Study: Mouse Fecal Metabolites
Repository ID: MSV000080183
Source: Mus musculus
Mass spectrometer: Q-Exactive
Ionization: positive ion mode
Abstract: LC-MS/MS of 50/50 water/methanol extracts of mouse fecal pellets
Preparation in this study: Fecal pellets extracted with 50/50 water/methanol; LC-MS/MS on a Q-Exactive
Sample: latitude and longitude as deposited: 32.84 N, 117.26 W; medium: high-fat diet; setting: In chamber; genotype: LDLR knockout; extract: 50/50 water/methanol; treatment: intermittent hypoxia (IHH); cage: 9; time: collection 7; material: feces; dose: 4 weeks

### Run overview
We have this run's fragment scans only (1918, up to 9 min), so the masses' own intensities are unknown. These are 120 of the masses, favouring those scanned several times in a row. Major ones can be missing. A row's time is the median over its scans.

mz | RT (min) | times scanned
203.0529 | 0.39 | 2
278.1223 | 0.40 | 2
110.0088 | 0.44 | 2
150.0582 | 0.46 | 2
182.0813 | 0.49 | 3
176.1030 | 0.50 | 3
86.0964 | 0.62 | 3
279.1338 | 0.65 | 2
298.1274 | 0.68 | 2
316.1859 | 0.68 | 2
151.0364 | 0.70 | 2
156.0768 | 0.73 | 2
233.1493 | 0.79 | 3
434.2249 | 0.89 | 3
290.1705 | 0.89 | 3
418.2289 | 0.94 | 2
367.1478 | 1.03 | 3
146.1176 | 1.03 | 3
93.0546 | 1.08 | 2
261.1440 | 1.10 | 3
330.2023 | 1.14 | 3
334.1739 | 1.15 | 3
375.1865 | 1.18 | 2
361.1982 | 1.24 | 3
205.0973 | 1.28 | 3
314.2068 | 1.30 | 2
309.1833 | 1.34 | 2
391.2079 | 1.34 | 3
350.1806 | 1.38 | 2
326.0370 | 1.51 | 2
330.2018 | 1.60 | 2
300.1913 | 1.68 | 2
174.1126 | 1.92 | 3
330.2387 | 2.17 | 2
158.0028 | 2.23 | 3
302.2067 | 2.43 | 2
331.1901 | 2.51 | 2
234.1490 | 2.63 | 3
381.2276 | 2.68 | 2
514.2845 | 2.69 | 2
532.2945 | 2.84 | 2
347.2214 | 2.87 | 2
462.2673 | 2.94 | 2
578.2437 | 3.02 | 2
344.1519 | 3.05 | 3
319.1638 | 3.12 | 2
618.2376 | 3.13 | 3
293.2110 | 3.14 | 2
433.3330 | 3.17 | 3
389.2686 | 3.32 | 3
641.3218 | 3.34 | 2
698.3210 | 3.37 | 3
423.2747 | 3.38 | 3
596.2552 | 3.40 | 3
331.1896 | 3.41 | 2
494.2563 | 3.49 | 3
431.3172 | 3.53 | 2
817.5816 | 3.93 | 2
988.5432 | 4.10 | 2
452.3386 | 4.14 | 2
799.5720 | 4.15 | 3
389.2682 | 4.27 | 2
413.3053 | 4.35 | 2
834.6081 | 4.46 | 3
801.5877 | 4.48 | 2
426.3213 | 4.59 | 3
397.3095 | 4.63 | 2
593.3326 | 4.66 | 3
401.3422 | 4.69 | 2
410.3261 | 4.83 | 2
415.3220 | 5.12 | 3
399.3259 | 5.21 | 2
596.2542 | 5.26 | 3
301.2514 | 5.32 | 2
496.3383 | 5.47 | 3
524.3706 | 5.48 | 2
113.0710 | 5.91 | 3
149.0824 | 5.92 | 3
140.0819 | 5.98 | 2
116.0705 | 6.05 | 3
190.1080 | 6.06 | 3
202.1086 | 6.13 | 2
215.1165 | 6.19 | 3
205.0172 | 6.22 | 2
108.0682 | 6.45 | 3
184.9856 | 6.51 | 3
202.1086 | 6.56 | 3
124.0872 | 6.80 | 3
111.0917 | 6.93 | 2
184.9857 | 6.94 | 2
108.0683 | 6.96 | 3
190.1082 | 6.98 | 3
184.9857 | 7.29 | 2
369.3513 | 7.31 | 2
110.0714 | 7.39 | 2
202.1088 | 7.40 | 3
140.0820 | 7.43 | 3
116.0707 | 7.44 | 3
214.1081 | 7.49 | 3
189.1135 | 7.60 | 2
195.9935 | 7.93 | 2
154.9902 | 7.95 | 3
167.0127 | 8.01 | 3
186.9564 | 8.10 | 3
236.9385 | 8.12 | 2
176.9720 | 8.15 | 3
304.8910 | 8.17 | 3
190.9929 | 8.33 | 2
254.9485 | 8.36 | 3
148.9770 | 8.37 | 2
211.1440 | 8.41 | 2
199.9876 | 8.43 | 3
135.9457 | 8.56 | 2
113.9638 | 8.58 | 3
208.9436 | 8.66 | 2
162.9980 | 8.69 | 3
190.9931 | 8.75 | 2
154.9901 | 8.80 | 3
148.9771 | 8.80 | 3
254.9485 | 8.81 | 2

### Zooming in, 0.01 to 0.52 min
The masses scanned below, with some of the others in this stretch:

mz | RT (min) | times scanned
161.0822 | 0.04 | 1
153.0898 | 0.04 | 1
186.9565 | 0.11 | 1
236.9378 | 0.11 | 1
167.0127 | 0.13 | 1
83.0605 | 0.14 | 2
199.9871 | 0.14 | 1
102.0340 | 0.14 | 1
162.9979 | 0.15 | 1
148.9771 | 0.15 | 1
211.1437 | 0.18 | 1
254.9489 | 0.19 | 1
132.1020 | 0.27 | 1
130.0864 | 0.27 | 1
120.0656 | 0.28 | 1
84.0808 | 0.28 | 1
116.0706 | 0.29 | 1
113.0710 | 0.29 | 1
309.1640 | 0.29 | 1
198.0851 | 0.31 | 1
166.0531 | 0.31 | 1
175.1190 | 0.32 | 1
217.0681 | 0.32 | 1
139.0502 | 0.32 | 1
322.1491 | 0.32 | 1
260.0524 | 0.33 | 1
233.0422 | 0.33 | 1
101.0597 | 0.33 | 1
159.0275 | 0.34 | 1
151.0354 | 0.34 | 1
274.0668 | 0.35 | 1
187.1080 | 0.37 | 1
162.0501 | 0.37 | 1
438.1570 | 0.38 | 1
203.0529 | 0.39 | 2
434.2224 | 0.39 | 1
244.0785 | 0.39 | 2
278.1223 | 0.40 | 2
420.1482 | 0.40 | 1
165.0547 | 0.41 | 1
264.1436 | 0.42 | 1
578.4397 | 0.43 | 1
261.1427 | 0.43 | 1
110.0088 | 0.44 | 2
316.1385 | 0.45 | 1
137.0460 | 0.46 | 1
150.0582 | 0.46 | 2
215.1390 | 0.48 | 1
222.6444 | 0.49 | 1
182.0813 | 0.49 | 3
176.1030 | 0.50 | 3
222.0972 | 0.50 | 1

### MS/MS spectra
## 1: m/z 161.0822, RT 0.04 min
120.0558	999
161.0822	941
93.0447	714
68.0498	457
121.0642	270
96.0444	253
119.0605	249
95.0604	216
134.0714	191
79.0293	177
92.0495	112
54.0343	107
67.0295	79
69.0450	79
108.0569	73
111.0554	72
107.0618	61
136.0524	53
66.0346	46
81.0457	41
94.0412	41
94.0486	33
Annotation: Composition C8H9N4+; not identified further.
Peak assignments: m/z 161.0822 precursor; m/z 134.0714 C7H8N3+ (loss of HCN); m/z 120.0558 C6H6N3+ (loss of C2H3N); m/z 119.0605 C7H7N2+ (loss of CH2N2); m/z 108.0569 C5H6N3+ (loss of C3H3N); m/z 95.0604 C5H7N2+ (loss of C3H2N2); m/z 94.0412 C4H4N3+ (loss of C4H5N); m/z 93.0447 C5H5N2+ (loss of C3H4N2); m/z 92.0495 C6H6N+ (loss of C2H3N3); m/z 81.0457 C4H5N2+ (loss of C4H4N2); m/z 79.0293 C4H3N2+ (loss of C4H6N2); m/z 69.0450 C3H5N2+ (loss of C5H4N2); m/z 68.0498 C4H6N+ (loss of C4H3N3); m/z 67.0295 C3H3N2+ (loss of C5H6N2); m/z 66.0346 C4H4N+ (loss of C4H5N3); m/z 54.0343 C3H4N+

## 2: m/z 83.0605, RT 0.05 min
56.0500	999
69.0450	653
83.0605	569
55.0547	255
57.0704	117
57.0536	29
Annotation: C4H7N2+; most likely C4H6N2 as [M+H]+. No structure assigned.
Peak assignments: m/z 83.0605 precursor; m/z 69.0450 C3H5N2+ (loss of CH2); m/z 56.0500 C3H6N+ (loss of HCN)

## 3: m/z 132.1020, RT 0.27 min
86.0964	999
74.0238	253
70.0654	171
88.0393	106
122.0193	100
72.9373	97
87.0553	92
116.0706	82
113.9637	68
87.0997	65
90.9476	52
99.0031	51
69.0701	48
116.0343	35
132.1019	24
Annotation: Composition C6H14NO2+; not identified further. Likely class: Carboxylic acids and derivatives. Possibly formed in the source.
Peak assignments: m/z 132.1019 precursor; m/z 116.0706 C5H10NO2+ (loss of CH4); m/z 88.0393 C3H6NO2+ (loss of C3H8); m/z 86.0964 C5H12N+ (loss of CH2O2); m/z 74.0238 C2H4NO2+ (loss of C4H10); m/z 70.0654 C4H8N+ (loss of C2H6O2); m/z 69.0701 C5H9+ (loss of CH5NO2)

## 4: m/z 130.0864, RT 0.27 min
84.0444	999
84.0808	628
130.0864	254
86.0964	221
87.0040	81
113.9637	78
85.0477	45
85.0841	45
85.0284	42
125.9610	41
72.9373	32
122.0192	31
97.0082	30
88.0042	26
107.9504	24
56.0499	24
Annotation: Composition C6H12NO2+; not identified further.
Peak assignments: m/z 130.0864 precursor; m/z 86.0964 C5H12N+ (loss of CO2); m/z 85.0284 C4H5O2+ (loss of C2H7N); m/z 84.0808 C5H10N+ (loss of CH2O2); m/z 84.0444 C4H6NO+ (loss of C2H6O)

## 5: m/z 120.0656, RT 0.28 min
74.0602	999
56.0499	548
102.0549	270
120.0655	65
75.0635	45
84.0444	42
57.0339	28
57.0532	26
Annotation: C4H10NO3+; most likely C4H9NO3 as [M+H]+. No structure assigned.
Peak assignments: m/z 120.0655 precursor; m/z 102.0549 C4H8NO2+ (loss of H2O); m/z 84.0444 C4H6NO+ (loss of 2 H2O); m/z 74.0602 C3H8NO+ (loss of CH2O2); m/z 56.0499 C3H6N+ (loss of CH2O2 + H2O)
Possible structures for C4H9NO3 [M+H]+ (probability): threonine, CC(O)C(N)C(=O)O 0.16; none of these 0.84

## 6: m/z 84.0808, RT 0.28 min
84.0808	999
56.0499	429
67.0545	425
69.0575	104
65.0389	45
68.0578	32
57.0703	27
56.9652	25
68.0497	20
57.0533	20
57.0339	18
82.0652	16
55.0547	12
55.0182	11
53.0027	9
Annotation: Composition C5H10N+; not identified further.
Peak assignments: m/z 84.0808 precursor; m/z 68.0497 C4H6N+ (loss of CH4); m/z 67.0545 C5H7+ (loss of NH3); m/z 57.0703 C4H9+ (loss of HCN); m/z 56.0499 C3H6N+ (loss of C2H4)

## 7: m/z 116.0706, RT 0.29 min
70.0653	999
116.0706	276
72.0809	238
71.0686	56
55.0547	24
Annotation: Composition C5H10NO2+; not identified further. Possibly formed in the source.
Peak assignments: m/z 116.0706 precursor; m/z 72.0809 C4H10N+ (loss of CO2); m/z 70.0653 C4H8N+ (loss of CH2O2)

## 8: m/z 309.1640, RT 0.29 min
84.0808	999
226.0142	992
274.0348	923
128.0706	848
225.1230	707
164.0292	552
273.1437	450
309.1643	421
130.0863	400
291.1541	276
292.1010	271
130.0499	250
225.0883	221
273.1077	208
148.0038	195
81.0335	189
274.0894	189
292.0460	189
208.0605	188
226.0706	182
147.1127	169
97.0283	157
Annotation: C12H25N2O7+; most likely C12H24N2O7 as [M+H]+. No structure assigned.
Peak assignments: m/z 309.1643 precursor; m/z 291.1541 C12H23N2O6+ (loss of H2O); m/z 273.1437 C12H21N2O5+ (loss of 2 H2O); m/z 225.1230 C11H17N2O3+; m/z 225.0883 C10H13N2O4+; m/z 147.1127 C6H15N2O2+; m/z 130.0863 C6H12NO2+; m/z 130.0499 C5H8NO3+; m/z 128.0706 C6H10NO2+; m/z 97.0283 C5H5O2+; m/z 84.0808 C5H10N+; m/z 81.0335 C5H5O+
Possible structures for C12H24N2O7 [M+H]+ (probability): fructosyl-lysine, NC(CCCCNCC(=O)C(O)C(O)C(O)CO)C(=O)O 0.35; NC(CCCCNCC1(O)OCC(O)C(O)C1O)C(=O)O 0.08; NCCCCC(NCC(=O)C(O)C(O)C(O)CO)C(=O)O 0.05; e-Fructoselysine, NC(CCCCNCC1(O)OC(CO)C(O)C1O)C(=O)O 0.05; NCCCCC(NCC1(O)OC(CO)C(O)C1O)C(=O)O 0.04; none of these 0.43

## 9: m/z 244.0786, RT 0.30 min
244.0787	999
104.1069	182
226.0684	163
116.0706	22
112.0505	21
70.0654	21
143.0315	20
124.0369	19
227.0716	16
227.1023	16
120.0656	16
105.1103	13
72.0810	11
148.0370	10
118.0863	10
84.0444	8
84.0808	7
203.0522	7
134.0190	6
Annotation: C8H15NNaO6+; most likely C8H15NO6 as [M+Na]+. No structure assigned.
Peak assignments: m/z 244.0787 precursor; m/z 226.0684 C8H13NNaO5+ (loss of H2O); m/z 143.0315 C4H8NaO4+; m/z 124.0369 C4H7NNaO2+; m/z 120.0656 C4H10NO3+; m/z 118.0863 C5H12NO2+; m/z 116.0706 C5H10NO2+; m/z 104.1069 C5H14NO+; m/z 84.0808 C5H10N+; m/z 84.0444 C4H6NO+; m/z 72.0810 C4H10N+; m/z 70.0654 C4H8N+
Possible structures for C8H15NO6 [M+Na]+ (probability): C=C(O)NC1C(O)OC(CO)C(O)C1O 0.09; N-Acetyl-D-Mannosamine, CC(=O)NC(C=O)C(O)C(O)C(O)CO 0.04; none of these 0.87

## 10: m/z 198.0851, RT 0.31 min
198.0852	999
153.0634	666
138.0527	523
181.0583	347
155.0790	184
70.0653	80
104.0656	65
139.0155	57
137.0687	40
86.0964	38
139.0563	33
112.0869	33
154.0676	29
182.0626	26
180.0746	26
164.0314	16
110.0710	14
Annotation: Level 2: Citrulline | C6H13N3O3 | [M+Na]+ | N(CCCC(N)C(=O)O)C(N)=O.
Peak assignments: m/z 198.0852 precursor; m/z 181.0583 C6H10N2NaO3+ (loss of NH3); m/z 180.0746 C6H11N3NaO2+ (loss of H2O); m/z 155.0790 C5H12N2NaO2+ (loss of HNCO); m/z 153.0634 C5H10N2NaO2+ (loss of CH3NO); m/z 138.0527 C5H9NNaO2+ (loss of CH4N2O); m/z 137.0687 C5H10N2NaO+ (loss of CH3NO2)

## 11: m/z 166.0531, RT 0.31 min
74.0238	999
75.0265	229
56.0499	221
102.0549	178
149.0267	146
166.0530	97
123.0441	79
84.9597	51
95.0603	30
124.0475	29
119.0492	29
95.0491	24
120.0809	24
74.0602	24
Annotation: Level 2: Methionine sulfoxide | C5H11NO3S | [M+H]+ | CS(=O)CCC(N)C(=O)O.
Peak assignments: m/z 166.0530 precursor; m/z 149.0267 C5H9O3S+ (loss of NH3); m/z 102.0549 C4H8NO2+ from *CCC(N)C(=O)O; m/z 74.0602 C3H8NO+ (loss of C2H4O2S); m/z 74.0238 C2H4NO2+ (loss of C3H8OS); m/z 56.0499 C3H6N+

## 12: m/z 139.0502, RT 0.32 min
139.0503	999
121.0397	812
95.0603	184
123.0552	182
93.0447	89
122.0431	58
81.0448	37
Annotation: Level 2: Urocanic acid | C6H6N2O2 | [M+H]+ | O=C(O)C=Cc1c[nH]cn1.
Peak assignments: m/z 139.0503 precursor; m/z 121.0397 C6H5N2O+ (loss of H2O); m/z 95.0603 C5H7N2+ (loss of CO2); m/z 93.0447 C5H5N2+ (loss of CH2O2)

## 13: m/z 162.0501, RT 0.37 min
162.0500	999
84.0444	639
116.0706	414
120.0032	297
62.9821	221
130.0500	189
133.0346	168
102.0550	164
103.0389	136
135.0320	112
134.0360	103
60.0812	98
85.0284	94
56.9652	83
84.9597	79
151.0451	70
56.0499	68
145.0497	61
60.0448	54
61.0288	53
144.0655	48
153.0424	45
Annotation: Mass differences fit C3H6 to 120.0032. Small ions: 84.0444 C4H6NO+, 61.0288 C2H5O2+, 60.0448 C2H6NO+. Commonly read as 84.0444 (glutamate or glutamine fragment), though other structures fit. No formula scored well. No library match.

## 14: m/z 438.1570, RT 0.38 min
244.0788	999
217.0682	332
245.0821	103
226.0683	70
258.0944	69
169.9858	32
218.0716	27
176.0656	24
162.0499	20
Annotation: Tentative formulas, best first: C21H28NO7S+ 0.24. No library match.

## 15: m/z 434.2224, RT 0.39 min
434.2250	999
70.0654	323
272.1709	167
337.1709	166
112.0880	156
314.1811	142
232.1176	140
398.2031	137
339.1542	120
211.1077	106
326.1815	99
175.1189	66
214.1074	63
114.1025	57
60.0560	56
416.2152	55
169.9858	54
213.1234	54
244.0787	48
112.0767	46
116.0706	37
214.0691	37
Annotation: C17H32N5O8+; most likely C17H31N5O8 as [M+H]+. No structure assigned. Likely class: Carboxylic acids and derivatives.
Peak assignments: m/z 434.2250 precursor; m/z 416.2152 C17H30N5O7+ (loss of H2O); m/z 398.2031 C17H28N5O6+ (loss of 2 H2O); m/z 339.1542 C16H23N2O6+; m/z 337.1709 C12H25N4O7+ (loss of C5H7NO); m/z 272.1709 C11H22N5O3+; m/z 244.0787 C5H14N3O8+; m/z 213.1234 C10H17N2O3+; m/z 211.1077 C10H15N2O3+; m/z 175.1189 C6H15N4O2+; m/z 116.0706 C5H10NO2+; m/z 114.1025 C5H12N3+; m/z 112.0767 C6H10NO+; m/z 70.0654 C4H8N+

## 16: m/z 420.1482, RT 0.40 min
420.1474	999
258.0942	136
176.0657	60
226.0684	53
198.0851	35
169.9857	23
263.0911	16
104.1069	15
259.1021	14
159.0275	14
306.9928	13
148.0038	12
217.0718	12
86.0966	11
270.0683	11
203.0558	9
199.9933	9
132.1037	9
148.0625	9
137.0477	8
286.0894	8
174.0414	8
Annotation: C15H27NNaO11+; most likely C15H27NO11 as [M+Na]+. No structure assigned. This scan alone may not settle the call.
Peak assignments: m/z 420.1474 precursor; m/z 286.0894 C10H17NNaO7+; m/z 259.1021 C8H19O9+; m/z 258.0942 C9H17NNaO6+; m/z 226.0684 C8H13NNaO5+; m/z 217.0718 C9H13O6+; m/z 203.0558 C8H11O6+; m/z 159.0275 C4H8NaO5+; m/z 104.1069 C5H14NO+; m/z 86.0966 C5H12N+
Possible structures for C15H27NO11 [M+Na]+ (probability): COC1OC(CO)C(O)C(OC2OC(CO)C(O)C(O)C2O)C1NC(C)=O 0.11; beta-Galp-(1->4)-GlcpNAc-OMe, COC1OC(CO)C(OC2OC(CO)C(O)C(O)C2O)C(O)C1NC(C)=O 0.03; none of these 0.86

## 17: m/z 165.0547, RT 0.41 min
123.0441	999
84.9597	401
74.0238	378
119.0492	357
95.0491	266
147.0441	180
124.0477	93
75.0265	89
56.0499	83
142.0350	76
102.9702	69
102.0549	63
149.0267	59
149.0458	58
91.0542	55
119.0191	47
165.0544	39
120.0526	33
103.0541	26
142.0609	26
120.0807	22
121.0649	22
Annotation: Composition C9H9O3+; not identified further.
Peak assignments: m/z 165.0544 precursor; m/z 147.0441 C9H7O2+ (loss of H2O); m/z 123.0441 C7H7O2+ (loss of C2H2O); m/z 119.0492 C8H7O+ (loss of CH2O2); m/z 95.0491 C6H7O+ (loss of C3H2O2); m/z 91.0542 C7H7+ (loss of C2H2O3)

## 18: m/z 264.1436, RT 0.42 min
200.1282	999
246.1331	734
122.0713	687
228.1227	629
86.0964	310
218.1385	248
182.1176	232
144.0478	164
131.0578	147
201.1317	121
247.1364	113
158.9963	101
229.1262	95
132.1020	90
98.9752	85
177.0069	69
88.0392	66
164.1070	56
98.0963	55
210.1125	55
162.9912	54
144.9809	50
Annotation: C11H22NO6+; most likely C11H21NO6 as [M+H]+. No structure assigned.
Peak assignments: m/z 246.1331 C11H20NO5+ (loss of H2O); m/z 228.1227 C11H18NO4+ (loss of 2 H2O); m/z 218.1385 C10H20NO4+ (loss of CH2O2); m/z 210.1125 C11H16NO3+ (loss of 3 H2O); m/z 200.1282 C10H18NO3+ (loss of CH2O2 + H2O); m/z 182.1176 C10H16NO2+; m/z 164.1070 C10H14NO+; m/z 132.1020 C6H14NO2+; m/z 98.0963 C6H12N+; m/z 88.0392 C3H6NO2+; m/z 86.0964 C5H12N+
Possible structures for C11H21NO6 [M+H]+ (probability): CC(C)CC(NCC(=O)C(O)C(O)CO)C(=O)O 0.19; CC(C)CC(NCC1(O)OCC(O)C1O)C(=O)O (in silico) 0.06; none of these 0.75

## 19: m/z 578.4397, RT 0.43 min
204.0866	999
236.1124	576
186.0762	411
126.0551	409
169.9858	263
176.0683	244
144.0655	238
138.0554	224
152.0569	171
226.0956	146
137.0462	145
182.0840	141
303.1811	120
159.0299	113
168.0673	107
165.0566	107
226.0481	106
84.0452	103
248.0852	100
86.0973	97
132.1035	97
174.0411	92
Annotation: Small ions: 144.0655 C6H10NO3+, 86.0973 C5H12N+, 84.0452 C4H6NO+. No formula scored well. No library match.

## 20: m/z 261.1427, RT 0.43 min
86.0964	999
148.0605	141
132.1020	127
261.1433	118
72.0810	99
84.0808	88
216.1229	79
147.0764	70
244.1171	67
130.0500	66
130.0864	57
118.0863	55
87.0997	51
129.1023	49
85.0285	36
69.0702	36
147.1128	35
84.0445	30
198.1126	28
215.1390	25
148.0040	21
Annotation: Level 3: C11H20N2O5 | [M+H]+ | Leu-Glu or isomer | CC(C)CC(N)C(=O)NC(CCC(=O)O)C(=O)O.
Peak assignments: m/z 261.1433 precursor; m/z 215.1390 C10H19N2O3+ (loss of CH2O2); m/z 148.0605 C5H10NO4+; m/z 147.1128 C6H15N2O2+; m/z 147.0764 C5H11N2O3+; m/z 130.0864 C6H12NO2+; m/z 130.0500 C5H8NO3+; m/z 129.1023 C6H13N2O+; m/z 118.0863 C5H12NO2+; m/z 86.0964 C5H12N+; m/z 85.0285 C4H5O2+; m/z 84.0808 C5H10N+; m/z 84.0445 C4H6NO+; m/z 72.0810 C4H10N+; m/z 69.0702 C5H9+

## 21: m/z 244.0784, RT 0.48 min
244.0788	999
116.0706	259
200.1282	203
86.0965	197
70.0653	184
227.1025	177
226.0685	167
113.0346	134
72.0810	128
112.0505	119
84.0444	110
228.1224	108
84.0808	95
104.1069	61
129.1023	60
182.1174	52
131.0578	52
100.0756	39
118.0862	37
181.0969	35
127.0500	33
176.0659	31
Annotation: C8H15NNaO6+; most likely C8H15NO6 as [M+Na]+. No structure assigned. This scan alone may not settle the call.
Peak assignments: m/z 244.0788 precursor; m/z 226.0685 C8H13NNaO5+ (loss of H2O); m/z 118.0862 C5H12NO2+; m/z 116.0706 C5H10NO2+; m/z 104.1069 C5H14NO+; m/z 100.0756 C5H10NO+; m/z 86.0965 C5H12N+; m/z 84.0808 C5H10N+; m/z 84.0444 C4H6NO+; m/z 72.0810 C4H10N+; m/z 70.0653 C4H8N+
Possible structures for C8H15NO6 [M+Na]+ (probability): N-acetylglucosamine, CC(=O)NC1C(O)OC(CO)C(O)C1O 0.20; CN(C=O)C1C(O)OC(CO)C(O)C1O 0.11; N-Acetyl-D-Mannosamine, CC(=O)NC(C=O)C(O)C(O)C(O)CO 0.07; none of these 0.62

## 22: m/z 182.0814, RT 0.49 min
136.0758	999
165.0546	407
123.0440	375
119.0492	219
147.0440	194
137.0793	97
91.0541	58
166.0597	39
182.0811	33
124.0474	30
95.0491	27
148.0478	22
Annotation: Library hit: Tyrosine; C9H11NO3; [M+H]+; c1(O)ccc(CC(N)C(=O)O)cc1.
Peak assignments: m/z 182.0811 precursor; m/z 165.0546 C9H9O3+ (loss of NH3); m/z 147.0440 C9H7O2+ (loss of H2O + NH3); m/z 136.0758 C8H10NO+ (loss of CH2O2); m/z 123.0440 C7H7O2+ (loss of C2H5NO); m/z 119.0492 C8H7O+ (loss of CH5NO2); m/z 95.0491 C6H7O+ (loss of C3H5NO2); m/z 91.0541 C7H7+ (loss of C2H5NO3)

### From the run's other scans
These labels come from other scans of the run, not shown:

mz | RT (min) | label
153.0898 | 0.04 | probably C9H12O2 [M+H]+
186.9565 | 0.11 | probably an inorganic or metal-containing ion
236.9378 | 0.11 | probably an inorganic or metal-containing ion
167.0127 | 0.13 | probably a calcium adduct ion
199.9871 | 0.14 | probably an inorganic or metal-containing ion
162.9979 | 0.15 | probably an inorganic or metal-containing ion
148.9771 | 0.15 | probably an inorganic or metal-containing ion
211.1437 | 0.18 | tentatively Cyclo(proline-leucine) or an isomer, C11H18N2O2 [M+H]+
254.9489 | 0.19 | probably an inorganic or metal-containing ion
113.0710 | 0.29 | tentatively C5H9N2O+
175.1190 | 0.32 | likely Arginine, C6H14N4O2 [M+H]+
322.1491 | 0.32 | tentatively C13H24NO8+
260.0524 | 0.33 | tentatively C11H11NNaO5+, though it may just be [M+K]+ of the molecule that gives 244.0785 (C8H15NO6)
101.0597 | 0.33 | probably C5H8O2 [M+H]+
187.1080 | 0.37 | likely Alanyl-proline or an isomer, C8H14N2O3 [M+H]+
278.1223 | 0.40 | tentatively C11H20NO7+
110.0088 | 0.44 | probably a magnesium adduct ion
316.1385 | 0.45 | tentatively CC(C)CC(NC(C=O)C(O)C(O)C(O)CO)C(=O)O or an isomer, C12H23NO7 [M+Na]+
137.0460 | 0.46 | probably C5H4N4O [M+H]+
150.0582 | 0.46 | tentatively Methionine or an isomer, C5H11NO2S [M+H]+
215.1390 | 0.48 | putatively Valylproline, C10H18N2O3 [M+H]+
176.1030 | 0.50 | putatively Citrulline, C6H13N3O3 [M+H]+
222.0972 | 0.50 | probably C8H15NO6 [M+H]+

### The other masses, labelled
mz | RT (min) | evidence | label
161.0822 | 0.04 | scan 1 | C8H9N4+
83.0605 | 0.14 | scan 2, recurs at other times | probably C4H6N2 [M+H]+ (perhaps background, or a peak's tail)
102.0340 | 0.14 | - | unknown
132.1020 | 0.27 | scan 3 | C6H14NO2+
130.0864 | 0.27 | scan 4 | C6H12NO2+
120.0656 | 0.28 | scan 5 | probably C4H9NO3 [M+H]+
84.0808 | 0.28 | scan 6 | C5H10N+
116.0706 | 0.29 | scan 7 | C5H10NO2+
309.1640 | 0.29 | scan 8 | probably C12H24N2O7 [M+H]+
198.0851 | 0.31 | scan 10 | putatively Citrulline, C6H13N3O3 [M+Na]+
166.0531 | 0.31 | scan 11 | putatively Methionine sulfoxide, C5H11NO3S [M+H]+
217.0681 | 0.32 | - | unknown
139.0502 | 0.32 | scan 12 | putatively Urocanic acid, C6H6N2O2 [M+H]+
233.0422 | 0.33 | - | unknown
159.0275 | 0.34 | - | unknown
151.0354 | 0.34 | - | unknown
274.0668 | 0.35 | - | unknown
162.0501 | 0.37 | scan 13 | unknown
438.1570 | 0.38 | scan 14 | unknown
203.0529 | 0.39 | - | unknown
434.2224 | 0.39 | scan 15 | probably C17H31N5O8 [M+H]+
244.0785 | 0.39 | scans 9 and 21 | probably C8H15NO6 [M+Na]+
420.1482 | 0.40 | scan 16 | probably C15H27NO11 [M+Na]+
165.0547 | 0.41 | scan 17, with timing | probably [M+H-NH3]+ of the molecule that gives 182.0813 (putatively Tyrosine)
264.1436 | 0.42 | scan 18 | probably C11H21NO6 [M+H]+
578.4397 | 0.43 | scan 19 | unknown
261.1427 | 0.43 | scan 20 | tentatively Leu-Glu or an isomer, C11H20N2O5 [M+H]+
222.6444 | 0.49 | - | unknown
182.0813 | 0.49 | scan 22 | putatively Tyrosine, C9H11NO3 [M+H]+

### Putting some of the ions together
- At 0.49 min, 2 masses probably come from one molecule, putatively Tyrosine (C9H11NO3): 182.0813 [M+H]+ and 165.0547 [M+H-NH3]+.